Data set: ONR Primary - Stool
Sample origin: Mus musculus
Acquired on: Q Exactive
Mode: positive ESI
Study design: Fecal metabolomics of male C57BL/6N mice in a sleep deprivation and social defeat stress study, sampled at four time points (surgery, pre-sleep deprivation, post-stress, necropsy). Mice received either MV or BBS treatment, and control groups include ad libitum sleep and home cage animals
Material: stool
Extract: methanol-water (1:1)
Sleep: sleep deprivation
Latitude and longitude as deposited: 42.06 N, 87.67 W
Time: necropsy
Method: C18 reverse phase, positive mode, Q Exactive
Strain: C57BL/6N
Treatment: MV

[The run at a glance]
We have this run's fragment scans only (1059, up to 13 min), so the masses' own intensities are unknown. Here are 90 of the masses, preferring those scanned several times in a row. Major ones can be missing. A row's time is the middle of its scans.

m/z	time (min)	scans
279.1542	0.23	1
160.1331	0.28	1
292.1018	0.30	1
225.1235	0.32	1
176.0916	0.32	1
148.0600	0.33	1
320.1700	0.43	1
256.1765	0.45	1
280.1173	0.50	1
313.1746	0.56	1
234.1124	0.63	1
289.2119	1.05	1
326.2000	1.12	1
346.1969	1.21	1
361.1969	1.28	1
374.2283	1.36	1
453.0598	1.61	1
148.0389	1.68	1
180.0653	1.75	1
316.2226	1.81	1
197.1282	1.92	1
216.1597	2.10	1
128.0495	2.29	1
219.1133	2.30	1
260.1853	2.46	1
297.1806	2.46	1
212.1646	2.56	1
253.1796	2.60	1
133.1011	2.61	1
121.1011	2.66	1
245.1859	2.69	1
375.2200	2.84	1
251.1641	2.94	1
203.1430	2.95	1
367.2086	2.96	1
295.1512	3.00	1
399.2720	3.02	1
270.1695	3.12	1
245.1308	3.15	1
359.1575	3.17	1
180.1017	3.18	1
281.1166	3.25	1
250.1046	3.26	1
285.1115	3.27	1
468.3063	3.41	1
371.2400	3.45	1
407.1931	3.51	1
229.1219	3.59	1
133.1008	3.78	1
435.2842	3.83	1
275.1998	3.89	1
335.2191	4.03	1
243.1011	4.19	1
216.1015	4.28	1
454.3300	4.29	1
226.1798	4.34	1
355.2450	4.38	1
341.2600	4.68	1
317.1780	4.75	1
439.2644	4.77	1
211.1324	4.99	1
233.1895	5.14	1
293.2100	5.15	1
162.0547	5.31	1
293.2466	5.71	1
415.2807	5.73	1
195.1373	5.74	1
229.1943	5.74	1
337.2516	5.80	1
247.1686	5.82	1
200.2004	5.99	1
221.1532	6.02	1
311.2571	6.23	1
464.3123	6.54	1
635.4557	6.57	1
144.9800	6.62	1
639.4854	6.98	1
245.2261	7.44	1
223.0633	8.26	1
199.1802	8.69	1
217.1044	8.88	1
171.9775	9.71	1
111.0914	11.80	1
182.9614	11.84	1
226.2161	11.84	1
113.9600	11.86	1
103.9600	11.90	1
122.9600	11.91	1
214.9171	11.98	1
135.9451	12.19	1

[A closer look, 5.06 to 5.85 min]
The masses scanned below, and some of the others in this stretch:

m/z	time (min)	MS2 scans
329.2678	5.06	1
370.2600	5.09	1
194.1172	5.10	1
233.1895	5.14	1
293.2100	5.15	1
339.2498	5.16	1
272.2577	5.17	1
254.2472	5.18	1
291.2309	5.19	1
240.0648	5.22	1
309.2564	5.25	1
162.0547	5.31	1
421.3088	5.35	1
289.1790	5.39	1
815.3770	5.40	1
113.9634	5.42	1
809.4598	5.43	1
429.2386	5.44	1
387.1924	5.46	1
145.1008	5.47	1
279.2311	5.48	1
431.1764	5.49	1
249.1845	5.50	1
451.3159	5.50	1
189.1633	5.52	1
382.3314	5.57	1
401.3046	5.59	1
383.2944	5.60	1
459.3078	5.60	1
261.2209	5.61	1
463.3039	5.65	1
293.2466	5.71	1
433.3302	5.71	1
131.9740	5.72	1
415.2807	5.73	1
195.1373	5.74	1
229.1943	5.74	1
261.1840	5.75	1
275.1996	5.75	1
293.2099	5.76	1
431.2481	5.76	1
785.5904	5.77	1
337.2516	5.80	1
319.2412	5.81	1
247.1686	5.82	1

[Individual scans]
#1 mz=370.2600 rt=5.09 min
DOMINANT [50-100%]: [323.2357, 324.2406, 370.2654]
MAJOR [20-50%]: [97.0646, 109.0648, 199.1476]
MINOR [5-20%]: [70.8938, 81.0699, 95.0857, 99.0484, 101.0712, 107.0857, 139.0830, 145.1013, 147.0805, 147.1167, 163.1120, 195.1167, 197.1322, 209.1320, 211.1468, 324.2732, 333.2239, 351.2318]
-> Low-mass fragments fit 163.1120 C11H15O+, 147.1167 C11H15+, 145.1013 C11H13+, 109.0648 C7H9O+, 107.0857 C8H11+, 101.0712 C4H9N2O+, 95.0857 C7H11+, 81.0699 C6H9+.

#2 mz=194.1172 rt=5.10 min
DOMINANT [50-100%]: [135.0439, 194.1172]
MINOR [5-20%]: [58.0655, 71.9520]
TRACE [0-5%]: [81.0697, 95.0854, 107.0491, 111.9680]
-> Tentatively (4-carboxyphenyl)methyl-trimethylazanium, C[N+](C)(C)Cc1ccc(C(=O)O)cc1 or a related isomer (C11H16NO2, [M]+). (p = 0.52).
Annotated peaks:
  58.0655 C3H8N+
  81.0697 C6H9+
  95.0854 C7H11+ (C4H5NO2 lost)
  135.0439 C8H7O2+ (C3H9N lost)
  194.1172 C11H16NO2+ precursor
Ranked candidates for C11H16NO2 [M]+:
  (4-carboxyphenyl)methyl-trimethylazanium, C[N+](C)(C)Cc1ccc(C(=O)O)cc1 0.49
  (3-carboxyphenyl)methyl-trimethylazanium, C[N+](C)(C)Cc1cccc(C(=O)O)c1 0.06
  other 0.45

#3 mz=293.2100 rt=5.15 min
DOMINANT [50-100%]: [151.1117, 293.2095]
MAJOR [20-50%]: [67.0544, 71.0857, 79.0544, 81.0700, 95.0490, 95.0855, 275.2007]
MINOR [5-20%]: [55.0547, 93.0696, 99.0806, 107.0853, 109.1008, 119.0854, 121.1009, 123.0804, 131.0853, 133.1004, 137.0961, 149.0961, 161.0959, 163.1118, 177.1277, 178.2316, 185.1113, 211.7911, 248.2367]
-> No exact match. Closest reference: FA 18:3;O ([M+H]+ 295.2268), shifted by -2.0157 (-H2). That gives C18H28O3 ([M+H]+). The formula is firmer than the structure.
Annotated peaks:
  55.0547 C4H7+
  67.0544 C5H7+
  71.0857 C5H11+
  79.0544 C6H7+
  81.0700 C6H9+
  93.0696 C7H9+
  95.0490 C6H7O+
  95.0855 C7H11+
  99.0806 C6H11O+
  107.0853 C8H11+
  109.1008 C8H13+
  119.0854 C9H11+
  121.1009 C9H13+
  123.0804 C8H11O+
  131.0853 C10H11+
  133.1004 C10H13+
  137.0961 C9H13O+
  149.0961 C10H13O+
  151.1117 C10H15O+
  161.0959 C11H13O+
  163.1118 C11H15O+
  177.1277 C12H17O+
  275.2007 C18H27O2+ (H2O lost)
  293.2095 C18H29O3+ precursor

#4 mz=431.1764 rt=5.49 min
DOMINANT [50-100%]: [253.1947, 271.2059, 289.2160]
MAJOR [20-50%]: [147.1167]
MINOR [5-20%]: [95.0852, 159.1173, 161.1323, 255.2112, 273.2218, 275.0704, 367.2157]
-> Low-mass fragments fit 161.1323 C12H17+, 159.1173 C12H15+, 147.1167 C11H15+, 95.0852 C7H11+.

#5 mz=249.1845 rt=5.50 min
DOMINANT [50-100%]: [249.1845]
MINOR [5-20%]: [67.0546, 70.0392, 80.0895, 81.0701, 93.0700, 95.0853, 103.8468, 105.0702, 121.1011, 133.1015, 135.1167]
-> Ion formula C16H25O2+; adduct and structure open. (p = 0.99).
Annotated peaks:
  67.0546 C5H7+
  81.0701 C6H9+
  93.0700 C7H9+
  95.0853 C7H11+
  105.0702 C8H9+
  121.1011 C9H13+
  133.1015 C10H13+
  135.1167 C10H15+
  249.1845 C16H25O2+ precursor

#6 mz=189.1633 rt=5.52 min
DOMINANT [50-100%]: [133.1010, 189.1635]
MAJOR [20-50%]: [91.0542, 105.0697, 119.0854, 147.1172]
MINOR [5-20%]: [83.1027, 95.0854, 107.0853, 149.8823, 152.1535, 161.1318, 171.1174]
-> Ion formula C14H21+; adduct and structure open. (p = 1.00).
Annotated peaks:
  91.0542 C7H7+ (C7H14 lost)
  95.0854 C7H11+ (C7H10 lost)
  105.0697 C8H9+ (C6H12 lost)
  107.0853 C8H11+ (C6H10 lost)
  119.0854 C9H11+ (C5H10 lost)
  133.1010 C10H13+ (C4H8 lost)
  147.1172 C11H15+ (C3H6 lost)
  161.1318 C12H17+ (C2H4 lost)
  189.1635 C14H21+ precursor
Ranked candidates for C14H22O [M+H-H2O]+:
  C=CC=CC=CC=CC(O)CCCCC (in silico) 0.05
  other 0.95

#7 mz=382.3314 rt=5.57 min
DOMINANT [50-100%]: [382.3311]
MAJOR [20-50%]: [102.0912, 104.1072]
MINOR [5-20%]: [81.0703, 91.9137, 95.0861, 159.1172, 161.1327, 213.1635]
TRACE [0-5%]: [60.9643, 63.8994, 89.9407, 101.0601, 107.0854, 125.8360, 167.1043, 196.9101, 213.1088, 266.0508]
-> Ion formula C23H44NO3+; adduct and structure open. (p = 0.99).
Annotated peaks:
  81.0703 C6H9+
  95.0861 C7H11+
  101.0601 C5H9O2+
  102.0912 C5H12NO+
  104.1072 C5H14NO+
  107.0854 C8H11+
  159.1172 C12H15+
  161.1327 C12H17+
  382.3311 C23H44NO3+ precursor

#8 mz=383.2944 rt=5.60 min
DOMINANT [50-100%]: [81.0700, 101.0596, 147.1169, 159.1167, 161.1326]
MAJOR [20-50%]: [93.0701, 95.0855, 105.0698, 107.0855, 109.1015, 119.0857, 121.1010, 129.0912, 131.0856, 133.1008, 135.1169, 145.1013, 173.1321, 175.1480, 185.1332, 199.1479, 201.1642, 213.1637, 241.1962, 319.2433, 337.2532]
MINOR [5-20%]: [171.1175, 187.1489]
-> Ion formula C26H39O2+; adduct and structure open. (p = 0.99).
Annotated peaks:
  81.0700 C6H9+
  93.0701 C7H9+
  95.0855 C7H11+
  101.0596 C5H9O2+
  105.0698 C8H9+
  107.0855 C8H11+
  109.1015 C8H13+
  119.0857 C9H11+
  121.1010 C9H13+
  129.0912 C7H13O2+
  131.0856 C10H11+
  133.1008 C10H13+
  135.1169 C10H15+
  145.1013 C11H13+
  147.1169 C11H15+
  159.1167 C12H15+
  161.1326 C12H17+
  171.1175 C13H15+
  173.1321 C13H17+
  175.1480 C13H19+
  185.1332 C14H17+
  187.1489 C14H19+
  199.1479 C15H19+
  201.1642 C15H21+
  213.1637 C16H21+
  319.2433 C24H31+
  337.2532 C24H33O+ (C2H6O lost)

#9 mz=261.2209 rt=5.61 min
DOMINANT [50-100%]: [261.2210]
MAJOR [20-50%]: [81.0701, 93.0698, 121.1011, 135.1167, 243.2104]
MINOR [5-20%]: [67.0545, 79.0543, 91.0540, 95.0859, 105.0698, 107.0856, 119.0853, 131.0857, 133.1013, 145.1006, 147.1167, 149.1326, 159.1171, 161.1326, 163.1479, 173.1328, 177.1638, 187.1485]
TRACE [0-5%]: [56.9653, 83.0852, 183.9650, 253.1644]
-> Ion formula C18H29O+; adduct and structure open. (p = 1.00).
Annotated peaks:
  67.0545 C5H7+
  79.0543 C6H7+
  81.0701 C6H9+
  83.0852 C6H11+
  91.0540 C7H7+
  93.0698 C7H9+
  95.0859 C7H11+
  105.0698 C8H9+
  107.0856 C8H11+
  119.0853 C9H11+
  121.1011 C9H13+
  131.0857 C10H11+
  133.1013 C10H13+
  135.1167 C10H15+
  145.1006 C11H13+
  147.1167 C11H15+
  149.1326 C11H17+
  159.1171 C12H15+
  161.1326 C12H17+
  163.1479 C12H19+ (C6H10O lost)
  173.1328 C13H17+ (C5H12O lost)
  177.1638 C13H21+ (C5H8O lost)
  187.1485 C14H19+ (C4H10O lost)
  243.2104 C18H27+ (H2O lost)
  261.2210 C18H29O+ precursor

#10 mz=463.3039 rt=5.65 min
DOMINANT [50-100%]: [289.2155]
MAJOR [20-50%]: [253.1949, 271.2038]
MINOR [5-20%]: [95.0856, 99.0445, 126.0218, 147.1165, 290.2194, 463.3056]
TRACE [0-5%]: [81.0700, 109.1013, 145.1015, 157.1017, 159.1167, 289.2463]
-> Ion C27H43O6+, likely [M+H]+ of C27H42O6; structure open. (p = 0.92). Class: Steroids and steroid derivatives.
Annotated peaks:
  95.0856 C7H11+
  99.0445 C5H7O2+
  147.1165 C11H15+
  253.1949 C19H25+
  289.2155 C19H29O2+
  463.3056 C27H43O6+ precursor

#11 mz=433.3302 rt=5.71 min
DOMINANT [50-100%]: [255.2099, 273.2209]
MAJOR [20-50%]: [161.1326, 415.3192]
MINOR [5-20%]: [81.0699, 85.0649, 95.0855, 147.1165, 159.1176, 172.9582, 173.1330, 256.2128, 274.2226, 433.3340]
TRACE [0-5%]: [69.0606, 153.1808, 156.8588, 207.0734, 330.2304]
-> Ion formula C27H45O4+; adduct and structure open. (p = 1.00).
Annotated peaks:
  81.0699 C6H9+
  85.0649 C5H9O+
  95.0855 C7H11+
  147.1165 C11H15+
  159.1176 C12H15+
  161.1326 C12H17+
  173.1330 C13H17+
  255.2099 C19H27+
  273.2209 C19H29O+
  415.3192 C27H43O3+ (H2O lost)
  433.3340 C27H45O4+ precursor

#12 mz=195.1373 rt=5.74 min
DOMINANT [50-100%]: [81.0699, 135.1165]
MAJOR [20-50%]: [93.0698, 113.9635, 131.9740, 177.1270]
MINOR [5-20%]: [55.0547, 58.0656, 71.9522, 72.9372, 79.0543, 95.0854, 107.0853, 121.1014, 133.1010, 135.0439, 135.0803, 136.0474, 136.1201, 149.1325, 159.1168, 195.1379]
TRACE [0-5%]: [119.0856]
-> Ion C12H19O2+, likely [M+H]+ of C12H18O2; structure open. (p = 0.96).
Annotated peaks:
  55.0547 C4H7+
  79.0543 C6H7+
  81.0699 C6H9+
  93.0698 C7H9+
  95.0854 C7H11+
  107.0853 C8H11+ (C4H8O2 lost)
  119.0856 C9H11+ (C3H8O2 lost)
  121.1014 C9H13+ (C3H6O2 lost)
  133.1010 C10H13+ (C2H6O2 lost)
  135.0803 C9H11O+ (C3H8O lost)
  135.1165 C10H15+ (C2H4O2 lost)
  149.1325 C11H17+ (CH2O2 lost)
  159.1168 C12H15+ (2 H2O lost)
  177.1270 C12H17O+ (H2O lost)
  195.1379 C12H19O2+ precursor

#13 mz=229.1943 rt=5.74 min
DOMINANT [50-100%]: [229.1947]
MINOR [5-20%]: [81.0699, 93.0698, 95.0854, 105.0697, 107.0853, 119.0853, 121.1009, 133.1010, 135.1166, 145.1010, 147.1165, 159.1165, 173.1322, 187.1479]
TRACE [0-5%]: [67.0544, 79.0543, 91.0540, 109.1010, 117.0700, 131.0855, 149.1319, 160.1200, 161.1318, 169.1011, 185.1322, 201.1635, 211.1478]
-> Ion formula C17H25+; adduct and structure open. (p = 0.99).
Annotated peaks:
  67.0544 C5H7+
  79.0543 C6H7+
  81.0699 C6H9+
  91.0540 C7H7+
  93.0698 C7H9+
  95.0854 C7H11+
  105.0697 C8H9+
  107.0853 C8H11+
  109.1010 C8H13+
  117.0700 C9H9+
  119.0853 C9H11+
  121.1009 C9H13+
  131.0855 C10H11+ (C7H14 lost)
  133.1010 C10H13+ (C7H12 lost)
  135.1166 C10H15+ (C7H10 lost)
  145.1010 C11H13+ (C6H12 lost)
  147.1165 C11H15+ (C6H10 lost)
  149.1319 C11H17+ (C6H8 lost)
  159.1165 C12H15+ (C5H10 lost)
  161.1318 C12H17+ (C5H8 lost)
  173.1322 C13H17+ (C4H8 lost)
  185.1322 C14H17+ (C3H8 lost)
  187.1479 C14H19+ (C3H6 lost)
  201.1635 C15H21+ (C2H4 lost)
  229.1947 C17H25+ precursor

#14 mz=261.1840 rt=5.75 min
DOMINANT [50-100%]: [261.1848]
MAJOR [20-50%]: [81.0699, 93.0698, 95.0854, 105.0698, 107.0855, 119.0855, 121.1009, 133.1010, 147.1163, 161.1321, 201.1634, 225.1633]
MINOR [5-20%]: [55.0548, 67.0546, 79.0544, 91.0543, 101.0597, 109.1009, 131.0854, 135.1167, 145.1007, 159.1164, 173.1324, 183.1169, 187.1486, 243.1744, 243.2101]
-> Ion formula C17H25O2+; adduct and structure open. (p = 1.00).
Annotated peaks:
  55.0548 C4H7+
  67.0546 C5H7+
  79.0544 C6H7+
  81.0699 C6H9+
  91.0543 C7H7+
  93.0698 C7H9+
  95.0854 C7H11+
  101.0597 C5H9O2+
  105.0698 C8H9+
  107.0855 C8H11+
  109.1009 C8H13+
  119.0855 C9H11+
  121.1009 C9H13+
  131.0854 C10H11+
  133.1010 C10H13+
  135.1167 C10H15+
  145.1007 C11H13+
  147.1163 C11H15+
  159.1164 C12H15+
  161.1321 C12H17+
  173.1324 C13H17+ (C4H8O2 lost)
  183.1169 C14H15+
  187.1486 C14H19+ (C3H6O2 lost)
  201.1634 C15H21+ (C2H4O2 lost)
  225.1633 C17H21+ (2 H2O lost)
  243.1744 C17H23O+ (H2O lost)
  261.1848 C17H25O2+ precursor

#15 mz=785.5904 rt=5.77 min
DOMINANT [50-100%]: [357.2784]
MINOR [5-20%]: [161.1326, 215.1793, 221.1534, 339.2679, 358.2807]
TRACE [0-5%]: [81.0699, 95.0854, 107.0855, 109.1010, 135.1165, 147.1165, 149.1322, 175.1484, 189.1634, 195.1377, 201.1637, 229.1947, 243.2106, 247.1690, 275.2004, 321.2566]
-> Ion formula C48H81O8+; adduct and structure open. (p = 1.00).
Annotated peaks:
  135.1165 C10H15+
  149.1322 C11H17+
  161.1326 C12H17+
  175.1484 C13H19+
  195.1377 C12H19O2+
  215.1793 C16H23+
  221.1534 C14H21O2+
  243.2106 C18H27+
  247.1690 C16H23O2+
  321.2566 C24H33+
  339.2679 C24H35O+
  357.2784 C24H37O2+

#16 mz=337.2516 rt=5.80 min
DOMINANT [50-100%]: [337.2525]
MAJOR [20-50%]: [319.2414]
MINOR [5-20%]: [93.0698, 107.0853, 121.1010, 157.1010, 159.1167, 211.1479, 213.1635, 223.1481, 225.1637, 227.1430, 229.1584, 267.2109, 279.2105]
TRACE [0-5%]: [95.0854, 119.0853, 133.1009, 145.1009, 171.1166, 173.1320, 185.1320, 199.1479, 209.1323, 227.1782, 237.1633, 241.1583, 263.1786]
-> Ion formula C24H33O+; adduct and structure open. (p = 0.99).
Annotated peaks:
  93.0698 C7H9+
  95.0854 C7H11+
  107.0853 C8H11+
  119.0853 C9H11+
  121.1010 C9H13+
  133.1009 C10H13+
  145.1009 C11H13+
  157.1010 C12H13+
  159.1167 C12H15+
  171.1166 C13H15+
  173.1320 C13H17+
  185.1320 C14H17+
  199.1479 C15H19+
  209.1323 C16H17+
  211.1479 C16H19+
  213.1635 C16H21+
  223.1481 C17H19+
  225.1637 C17H21+
  227.1430 C16H19O+
  227.1782 C17H23+
  229.1584 C16H21O+
  237.1633 C18H21+
  241.1583 C17H21O+ (C7H12 lost)
  263.1786 C20H23+ (C4H10O lost)
  267.2109 C20H27+ (C4H6O lost)
  279.2105 C21H27+ (C3H6O lost)
  319.2414 C24H31+ (H2O lost)
  337.2525 C24H33O+ precursor

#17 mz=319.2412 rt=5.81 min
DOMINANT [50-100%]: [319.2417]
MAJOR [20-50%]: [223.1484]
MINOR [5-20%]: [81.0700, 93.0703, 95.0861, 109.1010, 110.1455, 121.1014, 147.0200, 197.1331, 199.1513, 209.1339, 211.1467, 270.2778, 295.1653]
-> Ion formula C24H31+; adduct and structure open. (p = 0.93).
Annotated peaks:
  81.0700 C6H9+
  93.0703 C7H9+
  95.0861 C7H11+
  109.1010 C8H13+
  121.1014 C9H13+
  197.1331 C15H17+
  223.1484 C17H19+ (C7H12 lost)
  319.2417 C24H31+ precursor

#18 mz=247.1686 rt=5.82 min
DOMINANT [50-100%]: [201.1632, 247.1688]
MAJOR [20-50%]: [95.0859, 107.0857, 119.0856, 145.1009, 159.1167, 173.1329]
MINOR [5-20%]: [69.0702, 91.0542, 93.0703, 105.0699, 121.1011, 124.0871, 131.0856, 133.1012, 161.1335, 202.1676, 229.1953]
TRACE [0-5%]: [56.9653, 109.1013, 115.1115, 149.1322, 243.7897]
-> Ion formula C16H23O2+; adduct and structure open. (p = 1.00).
Annotated peaks:
  69.0702 C5H9+
  91.0542 C7H7+
  93.0703 C7H9+
  95.0859 C7H11+
  105.0699 C8H9+
  107.0857 C8H11+
  109.1013 C8H13+
  115.1115 C7H15O+
  119.0856 C9H11+
  121.1011 C9H13+
  131.0856 C10H11+
  133.1012 C10H13+
  145.1009 C11H13+
  149.1322 C11H17+ (C5H6O2 lost)
  159.1167 C12H15+ (C4H8O2 lost)
  173.1329 C13H17+ (C3H6O2 lost)
  201.1632 C15H21+ (CH2O2 lost)
  247.1688 C16H23O2+ precursor

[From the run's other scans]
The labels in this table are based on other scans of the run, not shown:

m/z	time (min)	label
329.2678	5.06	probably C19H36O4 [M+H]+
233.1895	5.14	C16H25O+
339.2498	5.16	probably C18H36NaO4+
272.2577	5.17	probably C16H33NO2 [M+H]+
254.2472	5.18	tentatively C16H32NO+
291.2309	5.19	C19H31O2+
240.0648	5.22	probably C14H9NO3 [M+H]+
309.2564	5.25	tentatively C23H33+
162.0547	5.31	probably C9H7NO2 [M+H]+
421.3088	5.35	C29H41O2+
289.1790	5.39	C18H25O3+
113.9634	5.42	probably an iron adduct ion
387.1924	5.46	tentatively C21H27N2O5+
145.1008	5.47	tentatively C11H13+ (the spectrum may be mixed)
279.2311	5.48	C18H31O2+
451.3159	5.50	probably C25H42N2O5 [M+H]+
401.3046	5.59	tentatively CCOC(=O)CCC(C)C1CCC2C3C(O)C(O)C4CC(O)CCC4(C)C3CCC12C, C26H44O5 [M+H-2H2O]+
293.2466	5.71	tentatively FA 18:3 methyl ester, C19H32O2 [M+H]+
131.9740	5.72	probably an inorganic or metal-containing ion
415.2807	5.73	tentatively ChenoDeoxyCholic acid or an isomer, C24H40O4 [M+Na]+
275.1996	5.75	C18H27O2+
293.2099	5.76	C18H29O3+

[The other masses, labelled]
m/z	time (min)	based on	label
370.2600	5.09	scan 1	unknown
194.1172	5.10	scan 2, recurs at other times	tentatively (4-carboxyphenyl)methyl-trimethylazanium or an isomer, C11H16NO2 [M]+, usually a lab contaminant (perhaps background, or a peak's tail)
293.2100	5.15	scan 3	probably C18H28O3 [M+H]+
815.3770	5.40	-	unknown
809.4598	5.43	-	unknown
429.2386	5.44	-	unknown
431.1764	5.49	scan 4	unknown
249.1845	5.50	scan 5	C16H25O2+
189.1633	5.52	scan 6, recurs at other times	C14H21+ (perhaps background, or a peak's tail)
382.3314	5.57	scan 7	C23H44NO3+
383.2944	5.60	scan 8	C26H39O2+
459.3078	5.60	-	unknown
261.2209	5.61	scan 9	C18H29O+
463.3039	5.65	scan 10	probably C27H42O6 [M+H]+
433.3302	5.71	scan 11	C27H45O4+
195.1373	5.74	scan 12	probably C12H18O2 [M+H]+
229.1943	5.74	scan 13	C17H25+
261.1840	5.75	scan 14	C17H25O2+
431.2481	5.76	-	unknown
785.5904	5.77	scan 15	C48H81O8+
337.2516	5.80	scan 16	C24H33O+
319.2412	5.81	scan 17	C24H31+
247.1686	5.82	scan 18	C16H23O2+